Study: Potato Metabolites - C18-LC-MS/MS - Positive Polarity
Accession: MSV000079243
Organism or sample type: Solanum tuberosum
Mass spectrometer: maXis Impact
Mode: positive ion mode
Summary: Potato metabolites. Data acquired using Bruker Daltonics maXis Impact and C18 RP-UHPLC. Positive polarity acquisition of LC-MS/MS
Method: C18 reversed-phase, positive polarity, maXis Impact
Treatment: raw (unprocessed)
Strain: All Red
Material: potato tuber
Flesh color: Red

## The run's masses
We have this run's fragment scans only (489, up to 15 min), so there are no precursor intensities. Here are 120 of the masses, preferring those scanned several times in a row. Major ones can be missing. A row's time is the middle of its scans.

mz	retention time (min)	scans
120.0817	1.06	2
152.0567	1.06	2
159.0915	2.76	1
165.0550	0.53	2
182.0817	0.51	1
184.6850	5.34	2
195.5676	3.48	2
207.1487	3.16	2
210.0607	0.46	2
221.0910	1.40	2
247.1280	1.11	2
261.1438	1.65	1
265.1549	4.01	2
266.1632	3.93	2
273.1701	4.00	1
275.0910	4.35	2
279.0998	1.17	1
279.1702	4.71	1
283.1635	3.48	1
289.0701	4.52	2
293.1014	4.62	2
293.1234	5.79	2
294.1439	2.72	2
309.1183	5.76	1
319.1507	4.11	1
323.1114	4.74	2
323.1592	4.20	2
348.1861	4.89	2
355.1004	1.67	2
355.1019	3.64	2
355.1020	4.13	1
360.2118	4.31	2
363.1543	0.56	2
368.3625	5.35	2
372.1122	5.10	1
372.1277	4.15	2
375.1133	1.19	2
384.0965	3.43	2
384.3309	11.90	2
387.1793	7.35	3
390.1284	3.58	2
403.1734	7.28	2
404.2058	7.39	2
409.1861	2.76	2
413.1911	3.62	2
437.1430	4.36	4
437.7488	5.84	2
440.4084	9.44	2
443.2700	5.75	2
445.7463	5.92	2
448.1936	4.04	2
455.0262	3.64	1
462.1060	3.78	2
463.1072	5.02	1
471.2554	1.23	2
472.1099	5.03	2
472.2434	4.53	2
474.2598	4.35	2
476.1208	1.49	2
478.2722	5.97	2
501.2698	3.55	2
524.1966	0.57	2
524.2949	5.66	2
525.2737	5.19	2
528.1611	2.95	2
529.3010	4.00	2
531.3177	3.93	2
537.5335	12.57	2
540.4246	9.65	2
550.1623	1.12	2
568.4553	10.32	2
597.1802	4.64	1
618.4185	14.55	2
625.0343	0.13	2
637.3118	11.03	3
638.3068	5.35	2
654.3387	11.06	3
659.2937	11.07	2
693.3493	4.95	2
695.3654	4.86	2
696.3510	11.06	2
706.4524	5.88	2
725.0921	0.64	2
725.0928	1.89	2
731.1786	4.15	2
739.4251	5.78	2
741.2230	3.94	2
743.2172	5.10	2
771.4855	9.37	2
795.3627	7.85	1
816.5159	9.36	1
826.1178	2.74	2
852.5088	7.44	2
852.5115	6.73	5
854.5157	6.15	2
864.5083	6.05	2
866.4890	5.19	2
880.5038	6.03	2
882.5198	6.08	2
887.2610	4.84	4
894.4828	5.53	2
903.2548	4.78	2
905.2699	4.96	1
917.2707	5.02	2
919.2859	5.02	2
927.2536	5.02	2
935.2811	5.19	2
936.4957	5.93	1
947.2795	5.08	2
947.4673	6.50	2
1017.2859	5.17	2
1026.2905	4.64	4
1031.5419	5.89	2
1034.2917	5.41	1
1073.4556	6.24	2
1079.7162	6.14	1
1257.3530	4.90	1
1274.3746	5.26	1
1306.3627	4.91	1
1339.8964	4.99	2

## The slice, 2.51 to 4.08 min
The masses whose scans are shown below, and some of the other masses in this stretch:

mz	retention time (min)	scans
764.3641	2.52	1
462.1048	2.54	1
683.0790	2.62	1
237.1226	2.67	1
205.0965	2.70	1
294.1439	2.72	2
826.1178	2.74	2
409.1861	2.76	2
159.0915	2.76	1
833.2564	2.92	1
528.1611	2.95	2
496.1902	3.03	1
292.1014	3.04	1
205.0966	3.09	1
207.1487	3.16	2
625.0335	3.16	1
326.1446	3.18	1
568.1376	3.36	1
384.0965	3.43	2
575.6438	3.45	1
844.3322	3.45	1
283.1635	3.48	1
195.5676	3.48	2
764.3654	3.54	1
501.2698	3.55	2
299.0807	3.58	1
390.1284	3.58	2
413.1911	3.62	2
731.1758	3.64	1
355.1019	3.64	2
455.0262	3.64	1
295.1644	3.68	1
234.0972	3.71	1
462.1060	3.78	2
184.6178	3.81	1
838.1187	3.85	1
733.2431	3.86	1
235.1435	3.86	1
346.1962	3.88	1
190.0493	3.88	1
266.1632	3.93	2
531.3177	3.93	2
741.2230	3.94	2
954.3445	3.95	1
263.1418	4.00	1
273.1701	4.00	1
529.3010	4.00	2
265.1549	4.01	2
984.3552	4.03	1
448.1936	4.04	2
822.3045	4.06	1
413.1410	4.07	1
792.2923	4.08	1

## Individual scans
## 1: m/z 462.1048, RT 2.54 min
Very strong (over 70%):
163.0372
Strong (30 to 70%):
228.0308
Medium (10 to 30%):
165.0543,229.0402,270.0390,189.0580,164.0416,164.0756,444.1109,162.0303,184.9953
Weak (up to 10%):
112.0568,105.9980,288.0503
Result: Best ion formula, uncertain: C18H24NO11S+. A better scan would help confirm this. Estimated probability 0.73.
Assigned peaks:
  m/z 229.0402 C9H11NO4S+•
  m/z 228.0308 C9H10NO4S+
  m/z 189.0580 C8H13O3S+
  m/z 165.0543 C9H9O3+
  m/z 162.0303 C9H6O3+•

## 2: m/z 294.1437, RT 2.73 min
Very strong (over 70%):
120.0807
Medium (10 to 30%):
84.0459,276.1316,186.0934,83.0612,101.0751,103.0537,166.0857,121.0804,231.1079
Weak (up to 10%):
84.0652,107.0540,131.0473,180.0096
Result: Likely formula C14H19N3O4 ([M+H]+, ion C14H20N3O4+). Estimated probability 0.86. Class: Carboxylic acids and derivatives.
Candidates for C14H19N3O4 [M+H]+, with the chance of each:
  39% NC(=O)C(Cc1ccccc1)NC(=O)CCC(N)C(=O)O
  5% Phe-Gln, NC(=O)CCC(NC(=O)C(N)Cc1ccccc1)C(=O)O
  4% Phenylalanyl-Gamma-glutamate, NC(CCC(=O)NC(=O)C(N)Cc1ccccc1)C(=O)O
  4% Gln-Phe, NC(=O)CCC(N)C(=O)NC(Cc1ccccc1)C(=O)O
  48% none of these
Assigned peaks:
  m/z 166.0857 C9H12NO2+
  m/z 120.0807 C8H10N+
  m/z 103.0537 C8H7+
  m/z 83.0612 C4H7N2+

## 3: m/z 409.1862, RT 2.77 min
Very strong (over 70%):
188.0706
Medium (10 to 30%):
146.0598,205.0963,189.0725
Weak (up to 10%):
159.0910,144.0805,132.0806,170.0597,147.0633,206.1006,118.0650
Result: The ion is C22H25N4O4+. Estimated probability 0.99. Class: Indoles and derivatives.
Assigned peaks:
  m/z 205.0963 C11H13N2O2+
  m/z 188.0706 C11H10NO2+
  m/z 159.0910 C10H11N2+
  m/z 146.0598 C9H8NO+
  m/z 144.0805 C10H10N+

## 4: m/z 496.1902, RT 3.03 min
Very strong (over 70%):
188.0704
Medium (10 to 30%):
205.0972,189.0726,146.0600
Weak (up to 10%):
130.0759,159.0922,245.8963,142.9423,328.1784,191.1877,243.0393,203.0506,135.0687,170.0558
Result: Likely formula C22H29N3O10 ([M+H]+, ion C22H30N3O10+). Estimated probability 0.80. Class: Carboxylic acids and derivatives.
Assigned peaks:
  m/z 243.0393 C12H7N2O4+
  m/z 205.0972 C11H13N2O2+
  m/z 203.0506 C3H11N2O8+
  m/z 188.0704 C11H10NO2+
  m/z 159.0922 C10H11N2+
  m/z 146.0600 C9H8NO+

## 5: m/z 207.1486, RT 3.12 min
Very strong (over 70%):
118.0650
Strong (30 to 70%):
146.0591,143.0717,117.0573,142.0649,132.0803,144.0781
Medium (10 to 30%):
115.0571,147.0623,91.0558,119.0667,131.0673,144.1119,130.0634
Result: Best ion formula, uncertain: C12H19N2O+. A better scan would help confirm this. Some main peaks are unassigned, so the spectrum may be mixed.

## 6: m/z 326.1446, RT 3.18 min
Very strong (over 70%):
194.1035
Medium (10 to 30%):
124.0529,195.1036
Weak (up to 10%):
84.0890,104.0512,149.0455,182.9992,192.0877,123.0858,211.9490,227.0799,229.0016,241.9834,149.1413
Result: Best ion formula, uncertain: C13H20N5O5+. Estimated probability 0.53.
Assigned peaks:
  m/z 194.1035 C8H12N5O+
  m/z 124.0529 C7H8O2+•

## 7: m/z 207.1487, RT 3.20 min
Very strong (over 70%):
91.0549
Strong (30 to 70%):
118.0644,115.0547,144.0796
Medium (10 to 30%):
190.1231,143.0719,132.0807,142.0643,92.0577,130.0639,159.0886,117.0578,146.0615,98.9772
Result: Likely formula C12H18N2O ([M+H]+, ion C12H19N2O+). Estimated probability 0.94.
Assigned peaks:
  m/z 190.1231 C12H16NO+ (loss of NH3)
  m/z 144.0796 C10H10N+
  m/z 143.0719 C10H9N+•
  m/z 132.0807 C9H10N+ (loss of C3H9NO)
  m/z 130.0639 C9H8N+
  m/z 118.0644 C8H8N+ (loss of C4H11NO)
  m/z 117.0578 C8H7N+•
  m/z 115.0547 C9H7+
  m/z 91.0549 C7H7+

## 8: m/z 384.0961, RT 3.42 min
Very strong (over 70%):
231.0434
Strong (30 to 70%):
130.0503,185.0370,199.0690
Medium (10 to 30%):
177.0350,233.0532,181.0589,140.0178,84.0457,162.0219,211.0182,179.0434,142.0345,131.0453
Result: Fragments with one fitting formula: 130.0503 C5H8NO3+.

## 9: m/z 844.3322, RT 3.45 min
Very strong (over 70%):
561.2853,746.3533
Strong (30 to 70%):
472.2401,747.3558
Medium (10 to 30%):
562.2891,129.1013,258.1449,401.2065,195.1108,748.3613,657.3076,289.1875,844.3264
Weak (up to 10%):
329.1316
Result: Likely CC(=O)NC1C(OP(=O)(O)O)OC(CO)C(O)C1OC(C)C(=O)NC(C)C(=O)NC(CCC(=O)NC(CCCCN)C(=O)NC(C)C(=O)NC(C)C(=O)O)C(=O)O or a close isomer (C31H54N7O18P, [M+H]+). Estimated probability 0.74.
Assigned peaks:
  m/z 844.3264 C31H55N7O18P+ precursor
  m/z 746.3533 C31H52N7O14+ (loss of H3PO4)
  m/z 129.1013 C6H13N2O+

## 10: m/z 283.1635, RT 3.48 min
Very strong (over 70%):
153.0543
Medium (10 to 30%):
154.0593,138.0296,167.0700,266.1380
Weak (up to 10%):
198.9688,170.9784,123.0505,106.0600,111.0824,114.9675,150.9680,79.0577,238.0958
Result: Likely formula C14H22N2O4 ([M+H]+, ion C14H23N2O4+). A better scan would help confirm this. Estimated probability 0.72.
Assigned peaks:
  m/z 266.1380 C14H20NO4+ (loss of NH3)
  m/z 167.0700 C9H11O3+
  m/z 153.0543 C8H9O3+

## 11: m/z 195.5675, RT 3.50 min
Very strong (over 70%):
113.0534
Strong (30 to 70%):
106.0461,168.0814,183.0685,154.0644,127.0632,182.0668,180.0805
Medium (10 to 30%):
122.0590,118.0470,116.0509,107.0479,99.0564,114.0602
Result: Unassigned.

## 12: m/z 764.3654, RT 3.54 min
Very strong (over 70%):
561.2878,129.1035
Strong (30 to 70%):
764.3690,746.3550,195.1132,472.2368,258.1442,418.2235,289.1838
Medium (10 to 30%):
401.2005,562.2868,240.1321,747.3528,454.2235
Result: Tentatively CC(=O)NC1C(O)OC(CO)C(O)C1OC(C)C(=O)NC(C)C(=O)NC(CCC(=O)NC(CCCCN)C(=O)NC(C)C(=O)NC(C)C(=O)O)C(=O)O or a related isomer (C31H53N7O15, [M+H]+). Estimated probability 0.59. Class: Polypeptides.
Assigned peaks:
  m/z 764.3690 C31H54N7O15+ precursor
  m/z 746.3550 C31H52N7O14+ (loss of H2O)
  m/z 561.2878 C23H41N6O10+
  m/z 454.2235 C15H32N7O9+
  m/z 195.1132 C10H15N2O2+

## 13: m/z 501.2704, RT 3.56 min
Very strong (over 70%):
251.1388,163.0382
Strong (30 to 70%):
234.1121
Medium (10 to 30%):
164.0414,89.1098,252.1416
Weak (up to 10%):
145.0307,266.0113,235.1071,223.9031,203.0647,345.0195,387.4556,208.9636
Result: The ion is C26H37N4O6+. Estimated probability 1.00. Class: Cinnamic acids and derivatives.
Assigned peaks:
  m/z 251.1388 C13H19N2O3+
  m/z 235.1071 C12H15N2O3+
  m/z 234.1121 C13H16NO3+
  m/z 203.0647 C7H11N2O5+
  m/z 163.0382 C9H7O3+

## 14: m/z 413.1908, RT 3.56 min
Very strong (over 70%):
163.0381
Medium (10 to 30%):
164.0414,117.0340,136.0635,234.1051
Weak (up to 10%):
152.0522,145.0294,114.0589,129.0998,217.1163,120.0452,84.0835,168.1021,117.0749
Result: Best ion formula, uncertain: C19H29N2O8+. A better scan would help confirm this. Estimated probability 0.67.
Candidates for C19H28N2O8 [M+H]+, with the chance of each:
  12% O=C(C=Cc1ccc(O)c(O)c1)NCCCCNCC(=O)C(O)C(O)C(O)CO (in silico)
  88% none of these
Assigned peaks:
  m/z 234.1051 C17H14O+•
  m/z 168.1021 C9H14NO2+
  m/z 163.0381 C9H7O3+
  m/z 145.0294 C9H5O2+
  m/z 136.0635 C7H8N2O+•
  m/z 120.0452 C7H6NO+
  m/z 117.0340 C8H5O+

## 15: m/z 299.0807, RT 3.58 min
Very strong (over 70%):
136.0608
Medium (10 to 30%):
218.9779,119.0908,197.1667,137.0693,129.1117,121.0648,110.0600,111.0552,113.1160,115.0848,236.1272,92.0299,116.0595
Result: Fragments with one fitting formula: 111.0552 C5H7N2O+. Formula candidates: C11H15N4O4S+ 0.13.

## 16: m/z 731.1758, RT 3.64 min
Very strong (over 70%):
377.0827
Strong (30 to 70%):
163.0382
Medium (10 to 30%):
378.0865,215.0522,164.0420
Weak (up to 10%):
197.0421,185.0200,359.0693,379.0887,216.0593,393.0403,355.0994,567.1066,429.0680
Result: The ion is C32H36NaO18+. Estimated probability 1.00. Class: Organooxygen compounds.
Assigned peaks:
  m/z 215.0522 C7H12NaO6+
  m/z 197.0421 C7H10NaO5+
  m/z 185.0200 C9H6NaO3+
  m/z 163.0382 C9H7O3+

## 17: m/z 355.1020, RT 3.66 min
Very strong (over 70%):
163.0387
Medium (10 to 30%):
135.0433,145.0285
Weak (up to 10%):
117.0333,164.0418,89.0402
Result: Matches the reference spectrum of Chlorogenic Acid. Formula C16H18O9, ion [M+H]+, structure O=C(C=Cc1ccc(O)c(O)c1)OC1CC(O)(C(=O)O)CC(O)C1O. Ambiguous: Cryptochlorogenic acid (O=C(C=Cc1ccc(O)c(O)c1)OC1C(O)CC(O)(C(=O)O)CC1O) fits too. Class: Organic oxygen compounds / Organooxygen compounds.
Assigned peaks:
  m/z 163.0387 C9H7O3+
  m/z 145.0285 C9H5O2+
  m/z 135.0433 C8H7O2+
  m/z 117.0333 C8H5O+

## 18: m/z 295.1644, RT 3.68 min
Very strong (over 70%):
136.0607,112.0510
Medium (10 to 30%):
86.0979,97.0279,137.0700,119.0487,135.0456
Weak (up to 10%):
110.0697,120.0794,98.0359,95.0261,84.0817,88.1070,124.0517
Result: Likely H-Tyr-Leu-OH, CC(C)CC(NC(=O)C(N)Cc1ccc(O)cc1)C(=O)O or a close isomer (C15H22N2O4, [M+H]+). A better scan would help confirm this. Estimated probability 0.70.
Candidates for C15H22N2O4 [M+H]+, with the chance of each:
  29% H-Tyr-Leu-OH, CC(C)CC(NC(=O)C(N)Cc1ccc(O)cc1)C(=O)O
  7% H-Tyr-Ile-OH, CCC(C)C(NC(=O)C(N)Cc1ccc(O)cc1)C(=O)O
  64% none of these
Assigned peaks:
  m/z 137.0700 C7H9N2O+
  m/z 136.0607 C4H10NO4+
  m/z 119.0487 C8H7O+
  m/z 97.0279 C5H5O2+
  m/z 84.0817 C5H10N+

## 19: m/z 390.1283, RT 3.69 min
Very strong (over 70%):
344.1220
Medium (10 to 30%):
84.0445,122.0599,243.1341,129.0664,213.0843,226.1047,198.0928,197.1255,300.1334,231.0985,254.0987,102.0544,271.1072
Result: Losses from the precursor: CH2O2 to 344.1220. Fragments with one fitting formula: 102.0544 C4H8NO2+, 84.0445 C4H6NO+. Possible markers: 84.0445 (glutamate or glutamine fragment).

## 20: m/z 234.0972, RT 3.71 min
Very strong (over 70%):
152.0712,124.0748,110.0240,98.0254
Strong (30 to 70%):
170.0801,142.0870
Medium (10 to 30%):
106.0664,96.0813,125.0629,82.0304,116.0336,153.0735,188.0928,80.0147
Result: Likely formula C9H15NO6 ([M+H]+, ion C9H16NO6+). Estimated probability 0.92. Class: Carboxylic acids and derivatives. A better scan would help confirm this.
Candidates for C9H15NO6 [M+H]+, with the chance of each:
  41% CC(C)C(NC(=O)C(O)CC(=O)O)C(=O)O
  13% 2-[(1-carboxy-2-methylpropyl)amino]butanedioic acid, CC(C)C(NC(CC(=O)O)C(=O)O)C(=O)O
  6% CC(C)C(O)C1(C(=O)O)NC(=O)C(O)C1O
  3% CC(C)C(NC(=O)CC(O)C(=O)O)C(=O)O
  37% none of these
Assigned peaks:
  m/z 188.0928 C8H14NO4+ (loss of CH2O2)
  m/z 170.0801 C8H12NO3+ (loss of CH2O2 + H2O)
  m/z 152.0712 C8H10NO2+
  m/z 142.0870 C7H12NO2+ (loss of C2H4O4)
  m/z 124.0748 C7H10NO+
  m/z 116.0336 C4H6NO3+
  m/z 110.0240 C5H4NO2+
  m/z 96.0813 C6H10N+

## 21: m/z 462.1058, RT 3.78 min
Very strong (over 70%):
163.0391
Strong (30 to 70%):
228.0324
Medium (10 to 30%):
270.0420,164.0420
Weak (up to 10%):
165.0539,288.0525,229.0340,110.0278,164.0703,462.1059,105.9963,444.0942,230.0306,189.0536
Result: Likely formula C18H23NO11S ([M+H]+, ion C18H24NO11S+). Estimated probability 0.91.
Assigned peaks:
  m/z 462.1059 C18H24NO11S+ precursor
  m/z 288.0525 C11H14NO6S+
  m/z 270.0420 C11H12NO5S+
  m/z 228.0324 C9H10NO4S+
  m/z 165.0539 C9H9O3+
  m/z 164.0703 C9H10NO2+
  m/z 163.0391 C9H7O3+
  m/z 110.0278 C2H8NO2S+

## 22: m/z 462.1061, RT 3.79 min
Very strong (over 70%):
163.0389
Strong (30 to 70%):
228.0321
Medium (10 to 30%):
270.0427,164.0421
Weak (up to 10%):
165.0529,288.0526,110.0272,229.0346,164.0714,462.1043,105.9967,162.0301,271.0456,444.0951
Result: Likely formula C18H23NO11S ([M+H]+, ion C18H24NO11S+). Estimated probability 0.91.
Assigned peaks:
  m/z 462.1043 C18H24NO11S+ precursor
  m/z 288.0526 C11H14NO6S+
  m/z 270.0427 C11H12NO5S+
  m/z 228.0321 C9H10NO4S+
  m/z 164.0714 C9H10NO2+
  m/z 163.0389 C9H7O3+
  m/z 110.0272 C2H8NO2S+

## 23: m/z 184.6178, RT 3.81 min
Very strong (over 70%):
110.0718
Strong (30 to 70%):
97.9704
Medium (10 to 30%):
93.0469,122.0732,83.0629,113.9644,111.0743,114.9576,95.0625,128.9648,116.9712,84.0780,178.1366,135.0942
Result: No confident match or formula.

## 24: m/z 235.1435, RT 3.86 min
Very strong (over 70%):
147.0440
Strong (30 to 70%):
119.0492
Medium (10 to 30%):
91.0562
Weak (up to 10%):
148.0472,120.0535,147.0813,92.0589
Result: Putatively Coumaroyl putrescin (C13H18N2O2, [M+H]+): NCCCCNC(=O)C=Cc1ccc(O)cc1. Class: Cinnamic acids and derivatives.
Assigned peaks:
  m/z 147.0440 C9H7O2+ coumaroyl acylium
  m/z 119.0492 C8H7O+ (piece *C=Cc1ccc(O)cc1)

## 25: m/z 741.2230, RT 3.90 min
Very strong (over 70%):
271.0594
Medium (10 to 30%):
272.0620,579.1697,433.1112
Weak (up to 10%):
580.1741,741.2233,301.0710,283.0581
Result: The ion is C33H41O19+. Estimated probability 1.00. Class: Flavonoids.
Candidates, with the chance of each:
  15% Pelargonidin 3-robinobioside-5-glucoside, CC1OC(OCC2OC(Oc3cc4c(OC5OC(CO)C(O)C(O)C5O)cc(O)cc4[o+]c3-c3ccc(O)cc3)C(O)C(O)C2O)C(O)C(O)C1O as [M]+
  6% CC1OC(OC2C(Oc3cc(O)c4c(=O)cc(-c5ccc(OC6OC(CO)C(O)C(O)C6O)cc5)oc4c3)OC(CO)C(O)C2O)C(O)C(O)C1O as [M+H]+
  3% CC1OC(OCC2OC(Oc3cc4c(O)cc(OC5OC(CO)C(O)C(O)C5O)cc4[o+]c3-c3ccc(O)cc3)C(O)C(O)C2O)C(O)C(O)C1O as [M]+
  76% none of these
Assigned peaks:
  m/z 741.2233 C33H41O19+ precursor
  m/z 579.1697 C27H31O14+
  m/z 433.1112 C21H21O10+
  m/z 271.0594 C15H11O5+

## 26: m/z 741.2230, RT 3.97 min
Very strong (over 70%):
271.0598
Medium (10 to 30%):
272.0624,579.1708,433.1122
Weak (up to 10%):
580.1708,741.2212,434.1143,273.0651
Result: The ion is C33H41O19+. Estimated probability 1.00. Class: Flavonoids.
Candidates, with the chance of each:
  15% Pelargonidin 3-robinobioside-5-glucoside, CC1OC(OCC2OC(Oc3cc4c(OC5OC(CO)C(O)C(O)C5O)cc(O)cc4[o+]c3-c3ccc(O)cc3)C(O)C(O)C2O)C(O)C(O)C1O as [M]+
  6% CC1OC(OC2C(Oc3cc(O)c4c(=O)cc(-c5ccc(OC6OC(CO)C(O)C(O)C6O)cc5)oc4c3)OC(CO)C(O)C2O)C(O)C(O)C1O as [M+H]+
  3% CC1OC(OCC2OC(Oc3cc4c(O)cc(OC5OC(CO)C(O)C(O)C5O)cc4[o+]c3-c3ccc(O)cc3)C(O)C(O)C2O)C(O)C(O)C1O as [M]+
  76% none of these
Assigned peaks:
  m/z 741.2212 C33H41O19+ precursor
  m/z 579.1708 C27H31O14+
  m/z 433.1122 C21H21O10+
  m/z 271.0598 C15H11O5+

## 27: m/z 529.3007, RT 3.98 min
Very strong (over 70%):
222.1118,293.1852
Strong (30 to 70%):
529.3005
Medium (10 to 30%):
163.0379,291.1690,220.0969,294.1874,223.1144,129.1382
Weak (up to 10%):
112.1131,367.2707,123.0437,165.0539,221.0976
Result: Likely formula C28H40N4O6 ([M+H]+, ion C28H41N4O6+). Estimated probability 0.97. Class: Phenols.
Assigned peaks:
  m/z 529.3005 C28H41N4O6+ precursor
  m/z 367.2707 C19H35N4O3+
  m/z 293.1852 C16H25N2O3+
  m/z 291.1690 C16H23N2O3+
  m/z 222.1118 C12H16NO3+
  m/z 220.0969 C12H14NO3+
  m/z 165.0539 C9H9O3+
  m/z 163.0379 C9H7O3+
  m/z 129.1382 C7H17N2+
  m/z 123.0437 C7H7O2+
  m/z 112.1131 C7H14N+

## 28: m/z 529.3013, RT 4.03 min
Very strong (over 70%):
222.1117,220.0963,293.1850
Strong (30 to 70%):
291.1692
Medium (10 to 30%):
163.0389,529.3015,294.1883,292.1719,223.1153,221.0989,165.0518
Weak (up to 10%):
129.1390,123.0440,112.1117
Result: Likely formula C28H40N4O6 ([M+H]+, ion C28H41N4O6+). Estimated probability 1.00. Class: Phenols.
Assigned peaks:
  m/z 529.3015 C28H41N4O6+ precursor
  m/z 293.1850 C16H25N2O3+
  m/z 291.1692 C16H23N2O3+
  m/z 222.1117 C12H16NO3+
  m/z 220.0963 C12H14NO3+
  m/z 165.0518 C7H7N3O2+•
  m/z 163.0389 C9H7O3+
  m/z 129.1390 C7H17N2+
  m/z 123.0440 C7H7O2+
  m/z 112.1117 C7H14N+

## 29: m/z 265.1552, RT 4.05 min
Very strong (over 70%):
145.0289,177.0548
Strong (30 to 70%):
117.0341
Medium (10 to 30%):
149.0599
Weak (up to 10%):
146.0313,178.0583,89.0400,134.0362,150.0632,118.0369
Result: C14H20N2O3, seen as [M+H]+. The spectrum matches Feruloylputrescine, C(=O)(C=Cc1ccc(O)c(OC)c1)NCCCCN (MSI level 2). (Phenylpropanoids and polyketides > Cinnamic acids and derivatives).
Assigned peaks:
  m/z 177.0548 C10H9O3+ feruloyl acylium
  m/z 149.0599 C9H9O2+ (piece *C=Cc1ccc(O)c(OC)c1)
  m/z 145.0289 C9H5O2+
  m/z 117.0341 C8H5O+

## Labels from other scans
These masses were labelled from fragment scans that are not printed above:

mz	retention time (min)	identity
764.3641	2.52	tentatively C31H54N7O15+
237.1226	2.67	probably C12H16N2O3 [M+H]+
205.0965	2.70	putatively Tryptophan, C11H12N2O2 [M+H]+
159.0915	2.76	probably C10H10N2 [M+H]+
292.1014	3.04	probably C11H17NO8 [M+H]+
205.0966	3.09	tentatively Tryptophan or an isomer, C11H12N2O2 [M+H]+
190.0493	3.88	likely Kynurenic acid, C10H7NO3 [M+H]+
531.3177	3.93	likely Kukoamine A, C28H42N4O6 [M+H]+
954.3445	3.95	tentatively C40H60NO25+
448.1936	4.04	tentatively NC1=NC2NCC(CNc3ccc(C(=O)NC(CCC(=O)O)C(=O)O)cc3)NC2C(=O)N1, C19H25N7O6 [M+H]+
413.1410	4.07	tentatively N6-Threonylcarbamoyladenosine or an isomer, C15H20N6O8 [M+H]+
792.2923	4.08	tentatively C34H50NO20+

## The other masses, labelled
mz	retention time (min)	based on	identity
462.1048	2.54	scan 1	tentatively C18H24NO11S+
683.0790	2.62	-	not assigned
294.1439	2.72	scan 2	probably C14H19N3O4 [M+H]+
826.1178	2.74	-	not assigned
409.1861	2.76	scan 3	C22H25N4O4+
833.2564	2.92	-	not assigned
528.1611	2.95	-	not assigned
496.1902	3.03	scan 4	probably C22H29N3O10 [M+H]+
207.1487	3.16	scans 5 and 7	probably C12H18N2O [M+H]+
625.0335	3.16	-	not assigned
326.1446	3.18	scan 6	tentatively C13H20N5O5+
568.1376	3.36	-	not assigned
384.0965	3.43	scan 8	not assigned
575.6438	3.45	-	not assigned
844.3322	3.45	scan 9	likely CC(=O)NC1C(OP(=O)(O)O)OC(CO)C(O)C1OC(C)C(=O)NC(C)C(=O)NC(CCC(=O)NC(CCCCN)C(=O)NC(C)C(=O)NC(C)C(=O)O)C(=O)O or an isomer, C31H54N7O18P [M+H]+
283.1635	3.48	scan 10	probably C14H22N2O4 [M+H]+
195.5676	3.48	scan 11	not assigned
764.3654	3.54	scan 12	tentatively CC(=O)NC1C(O)OC(CO)C(O)C1OC(C)C(=O)NC(C)C(=O)NC(CCC(=O)NC(CCCCN)C(=O)NC(C)C(=O)NC(C)C(=O)O)C(=O)O or an isomer, C31H53N7O15 [M+H]+
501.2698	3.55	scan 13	C26H37N4O6+
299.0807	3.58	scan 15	not assigned
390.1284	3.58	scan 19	not assigned
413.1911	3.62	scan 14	tentatively C19H29N2O8+
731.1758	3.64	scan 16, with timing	probably [2M+Na]+ of the molecule that gives 355.1019 (putatively Chlorogenic Acid or an isomer)
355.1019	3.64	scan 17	putatively Chlorogenic Acid or an isomer, C16H18O9 [M+H]+
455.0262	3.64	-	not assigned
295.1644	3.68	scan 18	likely H-Tyr-Leu-OH or an isomer, C15H22N2O4 [M+H]+
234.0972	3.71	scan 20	probably C9H15NO6 [M+H]+
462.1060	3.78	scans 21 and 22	probably C18H23NO11S [M+H]+
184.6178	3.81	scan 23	not assigned
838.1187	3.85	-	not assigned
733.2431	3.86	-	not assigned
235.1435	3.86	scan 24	putatively Coumaroyl putrescin, C13H18N2O2 [M+H]+
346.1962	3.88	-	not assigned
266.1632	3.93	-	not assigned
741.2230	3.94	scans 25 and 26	C33H41O19+
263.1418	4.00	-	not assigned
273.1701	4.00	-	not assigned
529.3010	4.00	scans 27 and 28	probably C28H40N4O6 [M+H]+
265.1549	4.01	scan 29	putatively Feruloylputrescine, C14H20N2O3 [M+H]+
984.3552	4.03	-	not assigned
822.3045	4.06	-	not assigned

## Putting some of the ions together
- At 3.64 min, 2 masses probably come from one molecule, putatively Chlorogenic Acid or an isomer (C16H18O9): 355.1019 [M+H]+ and 731.1758 [2M+Na]+.